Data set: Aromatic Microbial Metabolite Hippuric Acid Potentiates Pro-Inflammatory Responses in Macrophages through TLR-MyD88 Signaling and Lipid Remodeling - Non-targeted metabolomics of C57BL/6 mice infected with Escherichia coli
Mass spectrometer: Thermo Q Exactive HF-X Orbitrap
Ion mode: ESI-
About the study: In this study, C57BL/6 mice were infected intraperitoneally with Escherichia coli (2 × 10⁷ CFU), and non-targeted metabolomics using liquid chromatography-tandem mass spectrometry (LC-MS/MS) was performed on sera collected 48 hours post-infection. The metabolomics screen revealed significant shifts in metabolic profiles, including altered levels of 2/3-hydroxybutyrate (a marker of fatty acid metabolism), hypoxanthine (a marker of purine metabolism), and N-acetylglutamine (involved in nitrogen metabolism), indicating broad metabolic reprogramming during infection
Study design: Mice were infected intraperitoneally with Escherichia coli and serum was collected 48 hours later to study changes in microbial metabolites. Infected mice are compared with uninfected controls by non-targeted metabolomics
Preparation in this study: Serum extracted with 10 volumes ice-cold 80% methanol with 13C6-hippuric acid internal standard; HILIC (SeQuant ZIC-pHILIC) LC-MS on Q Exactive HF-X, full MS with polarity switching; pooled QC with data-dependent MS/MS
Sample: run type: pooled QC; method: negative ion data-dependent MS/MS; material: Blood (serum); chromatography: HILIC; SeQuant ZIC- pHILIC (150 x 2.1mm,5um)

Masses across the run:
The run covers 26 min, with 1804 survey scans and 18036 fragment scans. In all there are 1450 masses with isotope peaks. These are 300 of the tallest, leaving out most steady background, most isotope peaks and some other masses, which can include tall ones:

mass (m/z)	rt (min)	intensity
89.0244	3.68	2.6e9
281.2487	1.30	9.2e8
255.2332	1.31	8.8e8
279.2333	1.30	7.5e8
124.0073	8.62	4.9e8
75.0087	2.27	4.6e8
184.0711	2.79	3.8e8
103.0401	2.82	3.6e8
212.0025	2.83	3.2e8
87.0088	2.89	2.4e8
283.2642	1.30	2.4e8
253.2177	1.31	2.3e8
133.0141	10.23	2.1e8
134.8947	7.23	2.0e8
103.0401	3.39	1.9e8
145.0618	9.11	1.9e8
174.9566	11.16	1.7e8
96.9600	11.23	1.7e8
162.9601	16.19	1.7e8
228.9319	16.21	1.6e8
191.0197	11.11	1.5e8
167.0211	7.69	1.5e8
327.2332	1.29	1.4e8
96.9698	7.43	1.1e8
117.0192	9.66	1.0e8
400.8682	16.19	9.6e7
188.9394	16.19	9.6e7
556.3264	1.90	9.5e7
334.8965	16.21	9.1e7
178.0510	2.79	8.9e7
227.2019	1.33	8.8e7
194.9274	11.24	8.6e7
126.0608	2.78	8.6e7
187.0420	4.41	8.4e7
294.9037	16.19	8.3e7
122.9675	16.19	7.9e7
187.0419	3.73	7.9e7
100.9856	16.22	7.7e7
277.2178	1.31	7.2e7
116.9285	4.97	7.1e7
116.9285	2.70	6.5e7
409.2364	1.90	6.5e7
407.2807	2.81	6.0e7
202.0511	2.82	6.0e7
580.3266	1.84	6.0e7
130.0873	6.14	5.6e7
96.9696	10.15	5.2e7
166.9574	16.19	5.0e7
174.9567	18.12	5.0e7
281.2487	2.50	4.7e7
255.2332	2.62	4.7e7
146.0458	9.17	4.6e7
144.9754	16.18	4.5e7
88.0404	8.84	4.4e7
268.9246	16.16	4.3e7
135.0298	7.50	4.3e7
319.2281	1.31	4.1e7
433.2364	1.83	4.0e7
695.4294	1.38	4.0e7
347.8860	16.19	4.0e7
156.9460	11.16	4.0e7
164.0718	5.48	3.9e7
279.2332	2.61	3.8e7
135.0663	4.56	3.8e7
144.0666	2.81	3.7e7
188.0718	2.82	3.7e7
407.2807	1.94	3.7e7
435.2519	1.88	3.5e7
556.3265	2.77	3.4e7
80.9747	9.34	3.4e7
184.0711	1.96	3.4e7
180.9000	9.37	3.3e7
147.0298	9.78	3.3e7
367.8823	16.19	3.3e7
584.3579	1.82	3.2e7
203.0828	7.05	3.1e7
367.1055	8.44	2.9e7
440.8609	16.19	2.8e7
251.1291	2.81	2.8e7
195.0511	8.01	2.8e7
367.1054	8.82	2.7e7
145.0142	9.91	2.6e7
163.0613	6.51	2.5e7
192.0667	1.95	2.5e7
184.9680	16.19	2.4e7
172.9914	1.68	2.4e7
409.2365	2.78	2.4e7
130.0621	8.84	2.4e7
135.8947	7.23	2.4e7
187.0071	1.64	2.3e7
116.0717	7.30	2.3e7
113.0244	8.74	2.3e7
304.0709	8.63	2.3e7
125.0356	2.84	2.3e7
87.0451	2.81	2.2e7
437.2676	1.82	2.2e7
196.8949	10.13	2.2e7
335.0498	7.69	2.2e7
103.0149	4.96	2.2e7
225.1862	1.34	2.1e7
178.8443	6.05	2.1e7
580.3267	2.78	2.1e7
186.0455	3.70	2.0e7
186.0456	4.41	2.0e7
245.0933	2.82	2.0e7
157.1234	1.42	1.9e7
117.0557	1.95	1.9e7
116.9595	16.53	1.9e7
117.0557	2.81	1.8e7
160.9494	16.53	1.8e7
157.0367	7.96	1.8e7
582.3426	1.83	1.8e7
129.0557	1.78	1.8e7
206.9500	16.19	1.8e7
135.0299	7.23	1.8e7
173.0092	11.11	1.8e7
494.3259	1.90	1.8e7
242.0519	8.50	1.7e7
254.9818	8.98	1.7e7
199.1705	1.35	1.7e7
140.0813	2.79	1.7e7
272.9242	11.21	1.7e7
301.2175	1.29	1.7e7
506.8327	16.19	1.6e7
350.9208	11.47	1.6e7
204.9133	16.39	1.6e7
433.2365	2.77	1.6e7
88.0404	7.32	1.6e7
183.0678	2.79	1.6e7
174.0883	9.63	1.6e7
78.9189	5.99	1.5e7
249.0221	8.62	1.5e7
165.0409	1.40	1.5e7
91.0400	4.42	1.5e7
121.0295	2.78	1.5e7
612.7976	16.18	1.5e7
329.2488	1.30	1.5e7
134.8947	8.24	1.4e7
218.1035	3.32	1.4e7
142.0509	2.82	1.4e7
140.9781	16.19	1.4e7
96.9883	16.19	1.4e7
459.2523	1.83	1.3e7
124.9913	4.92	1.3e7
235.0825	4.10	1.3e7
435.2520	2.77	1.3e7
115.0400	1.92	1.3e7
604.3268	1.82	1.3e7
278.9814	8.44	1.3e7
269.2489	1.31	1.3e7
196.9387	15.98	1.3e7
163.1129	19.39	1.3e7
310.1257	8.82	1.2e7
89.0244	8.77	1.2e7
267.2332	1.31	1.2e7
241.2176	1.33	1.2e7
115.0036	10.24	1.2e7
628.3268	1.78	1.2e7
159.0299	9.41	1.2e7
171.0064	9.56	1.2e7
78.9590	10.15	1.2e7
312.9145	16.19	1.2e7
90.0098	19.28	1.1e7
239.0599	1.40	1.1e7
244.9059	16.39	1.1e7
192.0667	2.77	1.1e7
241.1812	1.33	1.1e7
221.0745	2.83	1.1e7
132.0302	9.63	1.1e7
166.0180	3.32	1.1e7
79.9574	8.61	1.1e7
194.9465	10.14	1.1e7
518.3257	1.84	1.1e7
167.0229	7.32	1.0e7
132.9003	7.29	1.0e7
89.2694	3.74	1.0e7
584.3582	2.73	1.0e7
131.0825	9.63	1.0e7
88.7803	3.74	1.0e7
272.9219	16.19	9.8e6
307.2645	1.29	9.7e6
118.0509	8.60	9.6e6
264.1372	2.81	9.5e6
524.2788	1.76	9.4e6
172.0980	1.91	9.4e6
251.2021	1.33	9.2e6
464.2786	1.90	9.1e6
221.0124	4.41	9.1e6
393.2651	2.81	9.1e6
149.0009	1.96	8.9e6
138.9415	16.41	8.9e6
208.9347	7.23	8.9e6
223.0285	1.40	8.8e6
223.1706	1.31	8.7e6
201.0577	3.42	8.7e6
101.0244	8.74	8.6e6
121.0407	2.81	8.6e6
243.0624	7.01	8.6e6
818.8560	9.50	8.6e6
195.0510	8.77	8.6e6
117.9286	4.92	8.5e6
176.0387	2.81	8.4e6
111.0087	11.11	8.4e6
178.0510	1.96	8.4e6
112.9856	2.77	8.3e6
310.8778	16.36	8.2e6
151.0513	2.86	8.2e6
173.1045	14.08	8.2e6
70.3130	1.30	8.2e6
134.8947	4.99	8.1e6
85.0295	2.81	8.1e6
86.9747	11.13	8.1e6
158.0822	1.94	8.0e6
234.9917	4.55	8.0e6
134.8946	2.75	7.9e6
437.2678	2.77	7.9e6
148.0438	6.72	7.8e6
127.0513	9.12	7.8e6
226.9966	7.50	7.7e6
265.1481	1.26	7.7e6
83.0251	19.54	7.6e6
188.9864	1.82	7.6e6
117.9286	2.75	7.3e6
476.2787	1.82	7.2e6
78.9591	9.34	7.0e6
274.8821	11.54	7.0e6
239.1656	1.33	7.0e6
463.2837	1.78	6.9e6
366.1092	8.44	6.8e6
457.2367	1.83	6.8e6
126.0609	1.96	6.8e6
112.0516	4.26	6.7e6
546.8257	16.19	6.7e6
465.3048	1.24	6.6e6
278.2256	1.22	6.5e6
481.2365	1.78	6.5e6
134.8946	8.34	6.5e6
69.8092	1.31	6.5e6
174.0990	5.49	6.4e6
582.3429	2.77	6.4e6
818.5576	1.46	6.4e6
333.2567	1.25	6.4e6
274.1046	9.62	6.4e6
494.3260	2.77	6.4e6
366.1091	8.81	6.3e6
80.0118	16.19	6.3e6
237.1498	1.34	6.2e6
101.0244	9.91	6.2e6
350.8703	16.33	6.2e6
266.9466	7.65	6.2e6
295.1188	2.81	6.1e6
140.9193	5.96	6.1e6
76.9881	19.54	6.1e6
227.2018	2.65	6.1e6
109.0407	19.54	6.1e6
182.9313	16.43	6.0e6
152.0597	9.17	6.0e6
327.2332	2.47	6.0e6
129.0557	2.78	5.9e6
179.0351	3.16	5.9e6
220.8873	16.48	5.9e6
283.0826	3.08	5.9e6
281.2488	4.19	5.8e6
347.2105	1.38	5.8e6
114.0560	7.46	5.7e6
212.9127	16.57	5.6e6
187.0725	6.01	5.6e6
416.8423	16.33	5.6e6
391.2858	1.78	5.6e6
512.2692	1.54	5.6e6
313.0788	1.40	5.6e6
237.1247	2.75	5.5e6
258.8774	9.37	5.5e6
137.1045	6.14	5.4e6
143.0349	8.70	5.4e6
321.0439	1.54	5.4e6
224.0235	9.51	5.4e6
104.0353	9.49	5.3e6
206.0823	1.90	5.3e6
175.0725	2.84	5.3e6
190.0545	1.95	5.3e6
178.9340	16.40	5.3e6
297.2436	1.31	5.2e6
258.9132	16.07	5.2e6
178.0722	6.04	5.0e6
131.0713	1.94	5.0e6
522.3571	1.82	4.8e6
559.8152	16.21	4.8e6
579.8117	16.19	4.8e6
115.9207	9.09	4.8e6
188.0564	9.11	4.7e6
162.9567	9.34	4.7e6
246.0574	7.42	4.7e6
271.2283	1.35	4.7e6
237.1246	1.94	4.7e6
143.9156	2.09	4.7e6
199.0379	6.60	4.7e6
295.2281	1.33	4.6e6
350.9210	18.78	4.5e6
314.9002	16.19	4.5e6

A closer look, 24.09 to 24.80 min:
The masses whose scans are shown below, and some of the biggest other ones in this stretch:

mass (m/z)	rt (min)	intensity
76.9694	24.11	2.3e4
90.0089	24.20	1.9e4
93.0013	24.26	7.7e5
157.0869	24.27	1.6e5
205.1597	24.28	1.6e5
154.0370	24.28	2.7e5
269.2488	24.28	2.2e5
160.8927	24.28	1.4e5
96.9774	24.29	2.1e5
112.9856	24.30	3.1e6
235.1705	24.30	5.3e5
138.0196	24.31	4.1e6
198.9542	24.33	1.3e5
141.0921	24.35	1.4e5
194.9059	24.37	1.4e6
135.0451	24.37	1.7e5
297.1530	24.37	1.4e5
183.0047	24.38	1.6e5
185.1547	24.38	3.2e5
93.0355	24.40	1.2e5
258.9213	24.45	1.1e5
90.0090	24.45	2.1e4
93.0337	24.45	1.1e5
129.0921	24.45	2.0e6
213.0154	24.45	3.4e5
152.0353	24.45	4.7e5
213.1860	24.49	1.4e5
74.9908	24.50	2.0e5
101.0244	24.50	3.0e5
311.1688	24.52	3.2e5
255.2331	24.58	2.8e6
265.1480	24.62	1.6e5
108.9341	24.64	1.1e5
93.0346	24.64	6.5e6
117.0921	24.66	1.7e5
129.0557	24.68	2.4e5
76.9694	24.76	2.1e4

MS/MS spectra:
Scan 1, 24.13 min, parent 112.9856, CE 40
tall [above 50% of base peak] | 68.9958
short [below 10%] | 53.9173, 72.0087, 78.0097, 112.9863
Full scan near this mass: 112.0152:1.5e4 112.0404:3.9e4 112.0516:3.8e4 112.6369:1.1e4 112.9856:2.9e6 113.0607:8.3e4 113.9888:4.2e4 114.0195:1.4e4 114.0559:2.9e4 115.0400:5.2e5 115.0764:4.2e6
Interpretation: [M-H]- of C2HF3O2, probably Trifluoroacetic acid, O=C(O)C(F)(F)F.
Candidates for C2HF3O2 [M-H]-, with the chance of each:
0.71 Trifluoroacetic acid, O=C(O)C(F)(F)F
0.05 2,2-difluoro-2-hydroxyacetyl fluoride, O=C(F)C(O)(F)F
0.24 something else
Assigned peaks:
m/z 68.9958 CF3- (CO2 lost)
m/z 112.9863 C2F3O2- precursor

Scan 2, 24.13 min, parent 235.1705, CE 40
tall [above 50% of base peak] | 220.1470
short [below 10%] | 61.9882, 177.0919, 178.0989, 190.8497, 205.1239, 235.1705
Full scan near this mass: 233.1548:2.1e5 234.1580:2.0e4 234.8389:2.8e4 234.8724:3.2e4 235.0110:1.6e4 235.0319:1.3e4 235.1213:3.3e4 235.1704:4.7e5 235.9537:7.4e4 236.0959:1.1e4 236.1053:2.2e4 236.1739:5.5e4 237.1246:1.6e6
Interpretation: Likely formula C15H24O2 ([M-H]-, ion C15H23O2-).
Candidates for C15H24O2 [M-H]-, with the chance of each:
0.31 2,6-di-tert-butyl-4-methoxyphenol, COc1cc(C(C)(C)C)c(O)c(C(C)(C)C)c1
0.16 2,5-Di-tert-butyl-4-methoxyphenol, COc1cc(C(C)(C)C)c(O)cc1C(C)(C)C
0.53 something else
Assigned peaks:
m/z 205.1239 C13H17O2- (C2H6 lost)
m/z 220.1470 C14H20O2-•
m/z 235.1705 C15H23O2- precursor

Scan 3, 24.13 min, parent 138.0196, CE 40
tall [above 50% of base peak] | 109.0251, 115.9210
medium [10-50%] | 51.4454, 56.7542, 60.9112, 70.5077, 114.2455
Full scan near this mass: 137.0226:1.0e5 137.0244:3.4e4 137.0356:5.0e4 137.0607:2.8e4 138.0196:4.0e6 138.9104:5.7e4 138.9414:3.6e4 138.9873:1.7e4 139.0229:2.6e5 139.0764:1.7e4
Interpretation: Ion formula probably C6H4NO3-. Some main peaks are unassigned, so the spectrum may be mixed.

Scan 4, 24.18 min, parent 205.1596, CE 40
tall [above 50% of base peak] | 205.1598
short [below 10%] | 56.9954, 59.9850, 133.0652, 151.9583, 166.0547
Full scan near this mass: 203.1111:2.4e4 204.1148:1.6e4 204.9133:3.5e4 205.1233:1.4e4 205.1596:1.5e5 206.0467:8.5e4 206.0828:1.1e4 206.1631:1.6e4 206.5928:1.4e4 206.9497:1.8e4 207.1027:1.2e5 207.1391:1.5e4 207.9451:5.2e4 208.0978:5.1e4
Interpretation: Likely formula C14H22O ([M-H]-, ion C14H21O-).

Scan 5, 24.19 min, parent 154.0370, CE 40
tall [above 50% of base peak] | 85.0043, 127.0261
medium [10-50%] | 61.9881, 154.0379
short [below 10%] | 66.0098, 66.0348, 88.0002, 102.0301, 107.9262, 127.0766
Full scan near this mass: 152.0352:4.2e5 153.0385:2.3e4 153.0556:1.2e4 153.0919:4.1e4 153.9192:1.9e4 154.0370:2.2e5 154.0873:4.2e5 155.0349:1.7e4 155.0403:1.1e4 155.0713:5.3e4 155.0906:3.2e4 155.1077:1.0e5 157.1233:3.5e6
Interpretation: Losses from the precursor: HCN to 127.0261. The spectrum may be mixed.

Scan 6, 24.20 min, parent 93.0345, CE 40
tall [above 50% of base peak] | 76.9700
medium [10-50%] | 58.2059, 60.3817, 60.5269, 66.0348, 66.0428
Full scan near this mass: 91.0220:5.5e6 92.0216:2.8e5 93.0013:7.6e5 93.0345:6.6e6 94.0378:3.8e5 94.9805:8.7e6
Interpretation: Ion formula probably C6H5O-. Possibly formed in the source. Some main peaks are unassigned, so the spectrum may be mixed.

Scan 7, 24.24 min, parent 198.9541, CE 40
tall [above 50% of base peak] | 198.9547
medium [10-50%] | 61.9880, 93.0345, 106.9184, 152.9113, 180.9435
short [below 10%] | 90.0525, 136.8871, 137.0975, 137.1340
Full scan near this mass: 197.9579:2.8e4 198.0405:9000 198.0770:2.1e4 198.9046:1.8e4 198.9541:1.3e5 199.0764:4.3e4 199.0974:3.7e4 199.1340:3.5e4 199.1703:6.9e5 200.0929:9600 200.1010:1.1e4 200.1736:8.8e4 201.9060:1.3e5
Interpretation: Losses from the precursor: H2O to 180.9435, C2H6O to 152.9113. The spectrum may be mixed.

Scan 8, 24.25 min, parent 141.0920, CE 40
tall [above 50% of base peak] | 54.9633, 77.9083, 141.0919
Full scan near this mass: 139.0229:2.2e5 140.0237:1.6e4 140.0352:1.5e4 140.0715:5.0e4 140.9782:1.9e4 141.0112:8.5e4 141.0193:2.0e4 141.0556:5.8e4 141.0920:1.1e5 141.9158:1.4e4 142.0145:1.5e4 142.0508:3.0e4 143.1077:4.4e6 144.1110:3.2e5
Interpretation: Ion formula probably C8H13O2-. Possibly formed in the source. The spectrum may be mixed.

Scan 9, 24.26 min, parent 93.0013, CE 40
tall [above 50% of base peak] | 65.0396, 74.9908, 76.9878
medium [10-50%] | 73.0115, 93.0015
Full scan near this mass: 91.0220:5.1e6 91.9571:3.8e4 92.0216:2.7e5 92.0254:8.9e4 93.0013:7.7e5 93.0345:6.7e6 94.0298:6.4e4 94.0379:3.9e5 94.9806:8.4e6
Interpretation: Ion formula probably C2H5O2S-. This ion alone may not settle the call. The spectrum may be mixed.

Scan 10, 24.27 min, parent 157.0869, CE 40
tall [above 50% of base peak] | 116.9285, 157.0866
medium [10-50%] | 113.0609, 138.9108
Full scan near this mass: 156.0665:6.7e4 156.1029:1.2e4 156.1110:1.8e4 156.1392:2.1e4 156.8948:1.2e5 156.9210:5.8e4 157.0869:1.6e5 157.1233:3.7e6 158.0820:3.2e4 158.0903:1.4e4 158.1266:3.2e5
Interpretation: Ion formula probably C8H13O3-. The spectrum may be mixed.

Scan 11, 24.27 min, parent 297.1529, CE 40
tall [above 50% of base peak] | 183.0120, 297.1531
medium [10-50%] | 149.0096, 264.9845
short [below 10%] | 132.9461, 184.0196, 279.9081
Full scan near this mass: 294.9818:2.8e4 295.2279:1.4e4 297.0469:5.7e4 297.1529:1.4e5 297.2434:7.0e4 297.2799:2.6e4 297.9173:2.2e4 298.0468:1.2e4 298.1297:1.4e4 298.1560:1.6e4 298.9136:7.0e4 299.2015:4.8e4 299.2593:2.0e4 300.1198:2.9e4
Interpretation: The ion is C16H25O3S-.
Assigned peaks:
m/z 183.0120 C8H7O3S- (C8H18 lost)
m/z 184.0196 C8H8O3S-•
m/z 297.1531 C16H25O3S- precursor

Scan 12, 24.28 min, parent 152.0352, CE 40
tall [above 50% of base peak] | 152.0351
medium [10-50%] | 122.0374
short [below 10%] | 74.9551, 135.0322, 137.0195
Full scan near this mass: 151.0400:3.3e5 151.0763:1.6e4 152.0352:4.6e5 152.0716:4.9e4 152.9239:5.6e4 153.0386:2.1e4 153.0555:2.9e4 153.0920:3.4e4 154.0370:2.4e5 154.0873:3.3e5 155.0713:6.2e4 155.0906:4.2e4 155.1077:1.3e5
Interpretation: Likely formula C7H7NO3 ([M-H]-, ion C7H6NO3-).

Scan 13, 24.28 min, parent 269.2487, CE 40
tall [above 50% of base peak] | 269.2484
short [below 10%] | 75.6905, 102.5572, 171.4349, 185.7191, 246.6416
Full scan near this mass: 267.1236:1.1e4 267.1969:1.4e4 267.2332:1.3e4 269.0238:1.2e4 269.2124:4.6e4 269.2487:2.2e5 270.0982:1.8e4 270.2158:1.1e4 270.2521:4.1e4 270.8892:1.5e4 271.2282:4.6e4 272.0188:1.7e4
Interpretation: Ion formula probably C17H33O2-. A better scan would help confirm this.

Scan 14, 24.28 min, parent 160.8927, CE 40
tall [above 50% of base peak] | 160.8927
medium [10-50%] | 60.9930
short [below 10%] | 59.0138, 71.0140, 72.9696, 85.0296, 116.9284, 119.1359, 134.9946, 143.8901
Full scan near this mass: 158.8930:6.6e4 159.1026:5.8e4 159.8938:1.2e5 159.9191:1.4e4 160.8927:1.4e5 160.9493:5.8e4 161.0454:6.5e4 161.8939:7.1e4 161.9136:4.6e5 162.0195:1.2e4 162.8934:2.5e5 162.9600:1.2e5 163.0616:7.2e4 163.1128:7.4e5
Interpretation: No confident match or formula.

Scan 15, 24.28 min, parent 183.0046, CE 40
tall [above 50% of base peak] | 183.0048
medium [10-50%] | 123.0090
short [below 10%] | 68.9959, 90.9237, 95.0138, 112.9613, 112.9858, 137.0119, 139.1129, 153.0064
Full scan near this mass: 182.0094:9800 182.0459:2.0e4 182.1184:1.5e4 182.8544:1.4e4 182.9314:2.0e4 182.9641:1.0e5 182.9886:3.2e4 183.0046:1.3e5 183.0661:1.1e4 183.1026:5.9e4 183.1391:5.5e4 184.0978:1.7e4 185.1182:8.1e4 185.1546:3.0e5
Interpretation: Likely formula C6H4N2O5 ([M-H]-, ion C6H3N2O5-). The spectrum may be mixed.

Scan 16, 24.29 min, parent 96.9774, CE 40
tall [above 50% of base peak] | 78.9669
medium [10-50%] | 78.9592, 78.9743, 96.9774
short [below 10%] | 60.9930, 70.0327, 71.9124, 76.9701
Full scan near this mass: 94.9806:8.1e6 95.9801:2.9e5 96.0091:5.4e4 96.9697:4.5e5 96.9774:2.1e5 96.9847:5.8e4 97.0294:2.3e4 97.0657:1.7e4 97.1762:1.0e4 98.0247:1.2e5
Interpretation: Likely inorganic or metal-containing ion. The spectrum may be mixed.

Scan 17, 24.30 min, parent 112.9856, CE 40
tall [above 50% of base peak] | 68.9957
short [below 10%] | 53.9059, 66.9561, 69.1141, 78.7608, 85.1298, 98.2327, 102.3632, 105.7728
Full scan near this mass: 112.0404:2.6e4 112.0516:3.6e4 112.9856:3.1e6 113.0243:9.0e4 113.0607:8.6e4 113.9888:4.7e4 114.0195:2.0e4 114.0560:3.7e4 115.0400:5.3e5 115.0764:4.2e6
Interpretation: [M-H]- of C2HF3O2, probably Trifluoroacetic acid, O=C(O)C(F)(F)F.
Candidates for C2HF3O2 [M-H]-, with the chance of each:
0.76 Trifluoroacetic acid, O=C(O)C(F)(F)F
0.24 something else
Assigned peaks:
m/z 68.9957 CF3- (CO2 lost)

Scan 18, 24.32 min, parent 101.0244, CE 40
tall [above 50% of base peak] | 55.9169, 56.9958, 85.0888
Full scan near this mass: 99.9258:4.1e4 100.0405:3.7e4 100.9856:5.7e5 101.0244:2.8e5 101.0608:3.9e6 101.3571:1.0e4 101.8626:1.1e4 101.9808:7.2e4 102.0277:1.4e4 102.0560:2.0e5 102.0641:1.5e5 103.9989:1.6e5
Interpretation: Ion formula probably C4H5O3-. The spectrum may be mixed.

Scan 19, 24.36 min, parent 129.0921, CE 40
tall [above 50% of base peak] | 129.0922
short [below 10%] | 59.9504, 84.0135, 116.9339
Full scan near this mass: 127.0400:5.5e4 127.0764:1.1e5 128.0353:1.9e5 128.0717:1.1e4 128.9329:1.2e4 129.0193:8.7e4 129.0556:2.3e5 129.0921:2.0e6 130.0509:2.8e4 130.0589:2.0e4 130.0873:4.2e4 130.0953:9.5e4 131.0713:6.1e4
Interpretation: Ion formula probably C7H13O2-.

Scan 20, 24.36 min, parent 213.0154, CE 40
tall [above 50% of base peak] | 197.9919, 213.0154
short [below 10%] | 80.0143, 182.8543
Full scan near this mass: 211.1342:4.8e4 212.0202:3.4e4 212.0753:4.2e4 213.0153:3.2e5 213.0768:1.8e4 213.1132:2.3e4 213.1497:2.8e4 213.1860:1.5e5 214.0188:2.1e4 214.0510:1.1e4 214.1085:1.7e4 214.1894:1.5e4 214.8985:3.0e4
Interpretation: Likely formula C7H6N2O6 ([M-H]-, ion C7H5N2O6-).
Assigned peaks:
m/z 80.0143 C4H2NO- (C3H3NO5 lost)
m/z 213.0154 C7H5N2O6- precursor

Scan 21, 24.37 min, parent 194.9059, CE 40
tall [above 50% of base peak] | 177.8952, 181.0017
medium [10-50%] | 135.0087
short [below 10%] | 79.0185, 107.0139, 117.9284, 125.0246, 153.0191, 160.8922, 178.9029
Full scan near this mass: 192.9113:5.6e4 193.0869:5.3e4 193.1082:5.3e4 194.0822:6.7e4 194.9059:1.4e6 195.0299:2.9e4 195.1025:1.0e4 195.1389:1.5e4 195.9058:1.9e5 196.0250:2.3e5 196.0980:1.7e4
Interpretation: Not annotated.

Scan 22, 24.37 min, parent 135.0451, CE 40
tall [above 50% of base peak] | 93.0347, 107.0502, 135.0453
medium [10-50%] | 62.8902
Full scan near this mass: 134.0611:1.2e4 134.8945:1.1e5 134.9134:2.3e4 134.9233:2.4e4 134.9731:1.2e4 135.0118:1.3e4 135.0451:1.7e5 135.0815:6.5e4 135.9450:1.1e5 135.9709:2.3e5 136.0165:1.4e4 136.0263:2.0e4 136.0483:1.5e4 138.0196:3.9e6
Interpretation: Likely formula C8H8O2 ([M-H]-, ion C8H7O2-). The spectrum may be mixed.
Candidates for C8H8O2 [M-H]-, with the chance of each:
0.35 2'-Hydroxyacetophenone, CC(=O)c1ccccc1O
0.09 Phenylacetic acid, O=C(O)Cc1ccccc1
0.05 bicyclo[3.2.1]oct-1(7)-ene-2,4-dione, O=C1CC(=O)C2CC=C1C2
0.51 something else
Assigned peaks:
m/z 93.0347 C6H5O- (C2H2O lost)
m/z 107.0502 C7H7O- (CO lost)
m/z 135.0453 C8H7O2- precursor

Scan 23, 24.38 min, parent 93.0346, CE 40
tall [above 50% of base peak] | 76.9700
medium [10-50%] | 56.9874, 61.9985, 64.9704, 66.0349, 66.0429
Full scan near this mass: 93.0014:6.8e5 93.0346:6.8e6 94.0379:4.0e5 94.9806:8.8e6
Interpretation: Ion formula probably C6H5O-. Some main peaks are unassigned, so the spectrum may be mixed.

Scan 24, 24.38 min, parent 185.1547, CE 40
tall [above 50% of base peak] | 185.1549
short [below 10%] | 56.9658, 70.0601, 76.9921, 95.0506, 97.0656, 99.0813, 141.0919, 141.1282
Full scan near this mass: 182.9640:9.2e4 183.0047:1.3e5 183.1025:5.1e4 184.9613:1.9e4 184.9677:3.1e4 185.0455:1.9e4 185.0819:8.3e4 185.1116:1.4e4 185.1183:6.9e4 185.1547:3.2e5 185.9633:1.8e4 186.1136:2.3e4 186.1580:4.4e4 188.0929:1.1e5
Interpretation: Tentatively the lipid FA 11:0 (C11H22O2, [M-H]-).
Assigned peaks:
m/z 95.0506 C6H7O-
m/z 97.0656 C6H9O- (C5H12O lost)
m/z 99.0813 C6H11O- (C5H10O lost)
m/z 141.0919 C8H13O2- (C3H8 lost)
m/z 141.1282 C9H17O- (C2H4O lost)
m/z 185.1549 C11H21O2- precursor

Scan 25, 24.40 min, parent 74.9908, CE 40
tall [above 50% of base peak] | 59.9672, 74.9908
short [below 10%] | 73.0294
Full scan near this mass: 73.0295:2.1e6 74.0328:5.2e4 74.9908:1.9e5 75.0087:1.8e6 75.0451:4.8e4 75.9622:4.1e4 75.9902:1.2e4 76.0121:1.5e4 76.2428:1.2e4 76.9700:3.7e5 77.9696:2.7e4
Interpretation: Likely formula C2H4OS ([M-H]-, ion C2H3OS-). The spectrum may be mixed.
Candidates for C2H4OS [M-H]-, with the chance of each:
0.49 Thioacetic acid, CC(=O)S
0.51 something else

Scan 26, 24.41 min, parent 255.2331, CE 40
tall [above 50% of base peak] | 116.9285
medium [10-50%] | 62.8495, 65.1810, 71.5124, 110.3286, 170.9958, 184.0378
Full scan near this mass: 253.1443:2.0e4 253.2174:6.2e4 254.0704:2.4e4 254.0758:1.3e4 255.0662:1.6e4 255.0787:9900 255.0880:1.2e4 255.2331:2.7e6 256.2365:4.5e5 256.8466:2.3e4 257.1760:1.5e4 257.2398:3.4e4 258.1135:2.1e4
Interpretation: The ion is C16H31O2-. Some main peaks are unassigned, so the spectrum may be mixed.

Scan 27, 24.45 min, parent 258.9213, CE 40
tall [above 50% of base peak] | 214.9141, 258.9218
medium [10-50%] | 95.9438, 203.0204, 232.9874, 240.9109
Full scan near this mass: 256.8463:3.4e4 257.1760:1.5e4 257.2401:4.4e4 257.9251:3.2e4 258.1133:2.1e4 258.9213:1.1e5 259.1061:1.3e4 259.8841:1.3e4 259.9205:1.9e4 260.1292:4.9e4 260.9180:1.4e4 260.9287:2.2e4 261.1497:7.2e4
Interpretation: Likely inorganic or metal-containing ion.

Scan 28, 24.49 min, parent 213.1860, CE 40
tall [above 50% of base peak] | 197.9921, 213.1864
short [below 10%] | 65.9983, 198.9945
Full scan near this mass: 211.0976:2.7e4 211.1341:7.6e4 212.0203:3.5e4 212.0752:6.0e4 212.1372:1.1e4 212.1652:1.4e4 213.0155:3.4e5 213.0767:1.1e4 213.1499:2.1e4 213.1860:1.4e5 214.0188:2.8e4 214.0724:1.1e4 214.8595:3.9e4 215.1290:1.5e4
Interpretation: Ion formula probably C13H25O2-. A better scan would help confirm this. The spectrum may be mixed.

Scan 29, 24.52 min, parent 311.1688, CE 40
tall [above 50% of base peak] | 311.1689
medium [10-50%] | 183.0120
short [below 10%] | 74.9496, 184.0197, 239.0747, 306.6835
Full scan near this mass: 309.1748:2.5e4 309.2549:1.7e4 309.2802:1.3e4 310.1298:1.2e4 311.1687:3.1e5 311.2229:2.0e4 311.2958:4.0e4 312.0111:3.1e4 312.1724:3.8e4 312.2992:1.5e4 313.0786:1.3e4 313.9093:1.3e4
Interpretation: Likely formula C17H28O3S ([M-H]-, ion C17H27O3S-). Class: Benzene and substituted derivatives.
Candidates for C17H28O3S [M-H]-, with the chance of each:
0.28 4-undecan-3-ylbenzenesulfonic acid, CCCCCCCCC(CC)c1ccc(S(=O)(=O)O)cc1
0.12 C11-LAS, CCCCCCC(CCCC)c1ccc(S(=O)(=O)O)cc1
0.09 4-undecylbenzenesulfonic acid, CCCCCCCCCCCc1ccc(S(=O)(=O)O)cc1
0.06 4-undecan-2-ylbenzenesulfonic acid, CCCCCCCCCC(C)c1ccc(S(=O)(=O)O)cc1
0.45 something else
Assigned peaks:
m/z 183.0120 C8H7O3S- (C9H20 lost)
m/z 184.0197 C8H8O3S-•
m/z 239.0747 C12H15O3S- (C5H12 lost)
m/z 311.1689 C17H27O3S- precursor

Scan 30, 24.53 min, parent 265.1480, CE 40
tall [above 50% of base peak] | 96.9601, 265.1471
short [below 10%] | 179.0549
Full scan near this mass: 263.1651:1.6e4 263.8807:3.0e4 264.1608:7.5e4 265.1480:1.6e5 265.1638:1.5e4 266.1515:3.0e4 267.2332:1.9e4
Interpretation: Likely formula C12H26O4S ([M-H]-, ion C12H25O4S-). Class: Organic sulfuric acids and derivatives.
Assigned peaks:
m/z 96.9601 HO4S- (C12H24 lost)
m/z 265.1471 C12H25O4S- precursor

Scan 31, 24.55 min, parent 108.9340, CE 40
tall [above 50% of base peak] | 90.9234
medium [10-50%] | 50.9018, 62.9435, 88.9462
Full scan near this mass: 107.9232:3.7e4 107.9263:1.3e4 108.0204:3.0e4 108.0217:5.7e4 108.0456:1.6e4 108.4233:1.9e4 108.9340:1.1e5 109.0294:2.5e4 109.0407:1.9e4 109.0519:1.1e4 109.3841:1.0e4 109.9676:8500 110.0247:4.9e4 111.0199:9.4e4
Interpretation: Likely inorganic or metal-containing ion.

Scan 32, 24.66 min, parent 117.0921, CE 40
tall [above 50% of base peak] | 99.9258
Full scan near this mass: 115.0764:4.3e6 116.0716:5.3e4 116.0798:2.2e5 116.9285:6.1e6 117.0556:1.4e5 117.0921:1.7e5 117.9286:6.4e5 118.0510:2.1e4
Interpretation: Ion formula probably C6H13O2-. The spectrum may be mixed.

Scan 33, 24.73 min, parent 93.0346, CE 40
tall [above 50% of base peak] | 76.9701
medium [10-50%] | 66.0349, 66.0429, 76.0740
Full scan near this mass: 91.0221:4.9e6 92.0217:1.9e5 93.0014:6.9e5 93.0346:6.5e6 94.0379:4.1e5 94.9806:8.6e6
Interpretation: Ion formula probably C6H5O-. Some main peaks are unassigned, so the spectrum may be mixed.

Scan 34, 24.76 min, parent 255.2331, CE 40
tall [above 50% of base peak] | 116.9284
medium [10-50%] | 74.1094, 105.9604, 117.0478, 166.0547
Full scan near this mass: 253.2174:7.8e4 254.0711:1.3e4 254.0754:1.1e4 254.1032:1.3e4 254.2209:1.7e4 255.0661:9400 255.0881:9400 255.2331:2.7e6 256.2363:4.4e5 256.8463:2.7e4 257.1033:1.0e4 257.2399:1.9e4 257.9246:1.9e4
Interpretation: Ion formula probably C16H31O2-. Some main peaks are unassigned, so the spectrum may be mixed.

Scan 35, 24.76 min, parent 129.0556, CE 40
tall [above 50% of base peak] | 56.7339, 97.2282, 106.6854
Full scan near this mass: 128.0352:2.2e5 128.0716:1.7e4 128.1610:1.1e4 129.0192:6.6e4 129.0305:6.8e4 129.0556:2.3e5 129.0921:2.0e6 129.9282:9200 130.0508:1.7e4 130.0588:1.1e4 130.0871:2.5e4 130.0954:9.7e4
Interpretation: Ion formula probably C6H9O3-. A better scan would help confirm this. The spectrum may be mixed.

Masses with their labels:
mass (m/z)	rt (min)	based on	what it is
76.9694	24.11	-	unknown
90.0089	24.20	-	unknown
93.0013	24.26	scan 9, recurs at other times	tentatively C2H5O2S- (the spectrum may be mixed) (perhaps background, or a peak's tail)
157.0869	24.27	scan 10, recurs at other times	tentatively C8H13O3- (the spectrum may be mixed) (perhaps background, or a peak's tail)
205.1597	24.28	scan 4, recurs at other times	probably C14H22O [M-H]- (perhaps background, or a peak's tail)
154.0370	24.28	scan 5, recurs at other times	unknown (perhaps background, or a peak's tail)
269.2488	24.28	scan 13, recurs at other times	tentatively C17H33O2- (perhaps background, or a peak's tail)
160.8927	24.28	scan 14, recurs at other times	unknown (perhaps background, or a peak's tail)
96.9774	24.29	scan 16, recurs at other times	probably an inorganic or metal-containing ion (perhaps background, or a peak's tail)
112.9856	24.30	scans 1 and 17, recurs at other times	likely Trifluoroacetic acid, C2HF3O2 [M-H]-, usually a lab contaminant (perhaps background, or a peak's tail)
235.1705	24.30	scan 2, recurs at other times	probably C15H24O2 [M-H]- (perhaps background, or a peak's tail)
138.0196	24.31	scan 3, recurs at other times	tentatively C6H4NO3- (the spectrum may be mixed) (perhaps background, or a peak's tail)
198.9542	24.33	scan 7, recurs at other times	unknown (perhaps background, or a peak's tail)
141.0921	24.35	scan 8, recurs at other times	tentatively C8H13O2- (the spectrum may be mixed) (perhaps background, or a peak's tail)
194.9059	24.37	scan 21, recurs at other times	unknown (perhaps background, or a peak's tail)
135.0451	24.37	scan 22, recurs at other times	probably C8H8O2 [M-H]- (the spectrum may be mixed) (perhaps background, or a peak's tail)
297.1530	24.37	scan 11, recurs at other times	C16H25O3S- (perhaps background, or a peak's tail)
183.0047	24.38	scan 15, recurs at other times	probably C6H4N2O5 [M-H]- (the spectrum may be mixed) (perhaps background, or a peak's tail)
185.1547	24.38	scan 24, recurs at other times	tentatively FA 11:0, C11H22O2 [M-H]- (perhaps background, or a peak's tail)
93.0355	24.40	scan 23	tentatively C6H5O- (the spectrum may be mixed)
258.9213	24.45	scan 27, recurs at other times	probably an inorganic or metal-containing ion (perhaps background, or a peak's tail)
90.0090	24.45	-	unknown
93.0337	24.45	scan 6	tentatively C6H5O- (the spectrum may be mixed)
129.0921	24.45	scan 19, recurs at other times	tentatively C7H13O2- (perhaps background, or a peak's tail)
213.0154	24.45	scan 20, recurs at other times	probably C7H6N2O6 [M-H]- (perhaps background, or a peak's tail)
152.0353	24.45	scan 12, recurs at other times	probably C7H7NO3 [M-H]- (perhaps background, or a peak's tail)
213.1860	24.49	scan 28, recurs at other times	tentatively C13H25O2- (the spectrum may be mixed) (perhaps background, or a peak's tail)
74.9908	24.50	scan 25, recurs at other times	probably C2H4OS [M-H]- (the spectrum may be mixed) (perhaps background, or a peak's tail)
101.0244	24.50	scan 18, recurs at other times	tentatively C4H5O3- (the spectrum may be mixed) (perhaps background, or a peak's tail)
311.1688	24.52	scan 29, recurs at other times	probably C17H28O3S [M-H]- (perhaps background, or a peak's tail)
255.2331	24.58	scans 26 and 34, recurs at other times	probably C16H31O2- (the spectrum may be mixed) (perhaps background, or a peak's tail)
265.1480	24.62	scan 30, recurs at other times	probably C12H26O4S [M-H]- (perhaps background, or a peak's tail)
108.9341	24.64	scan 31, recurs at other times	probably an inorganic or metal-containing ion (perhaps background, or a peak's tail)
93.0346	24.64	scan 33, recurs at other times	tentatively C6H5O- (the spectrum may be mixed) (perhaps background, or a peak's tail)
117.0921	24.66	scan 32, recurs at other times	tentatively C6H13O2- (the spectrum may be mixed) (perhaps background, or a peak's tail)
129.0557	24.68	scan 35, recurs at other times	tentatively C6H9O3- (the spectrum may be mixed) (perhaps background, or a peak's tail)
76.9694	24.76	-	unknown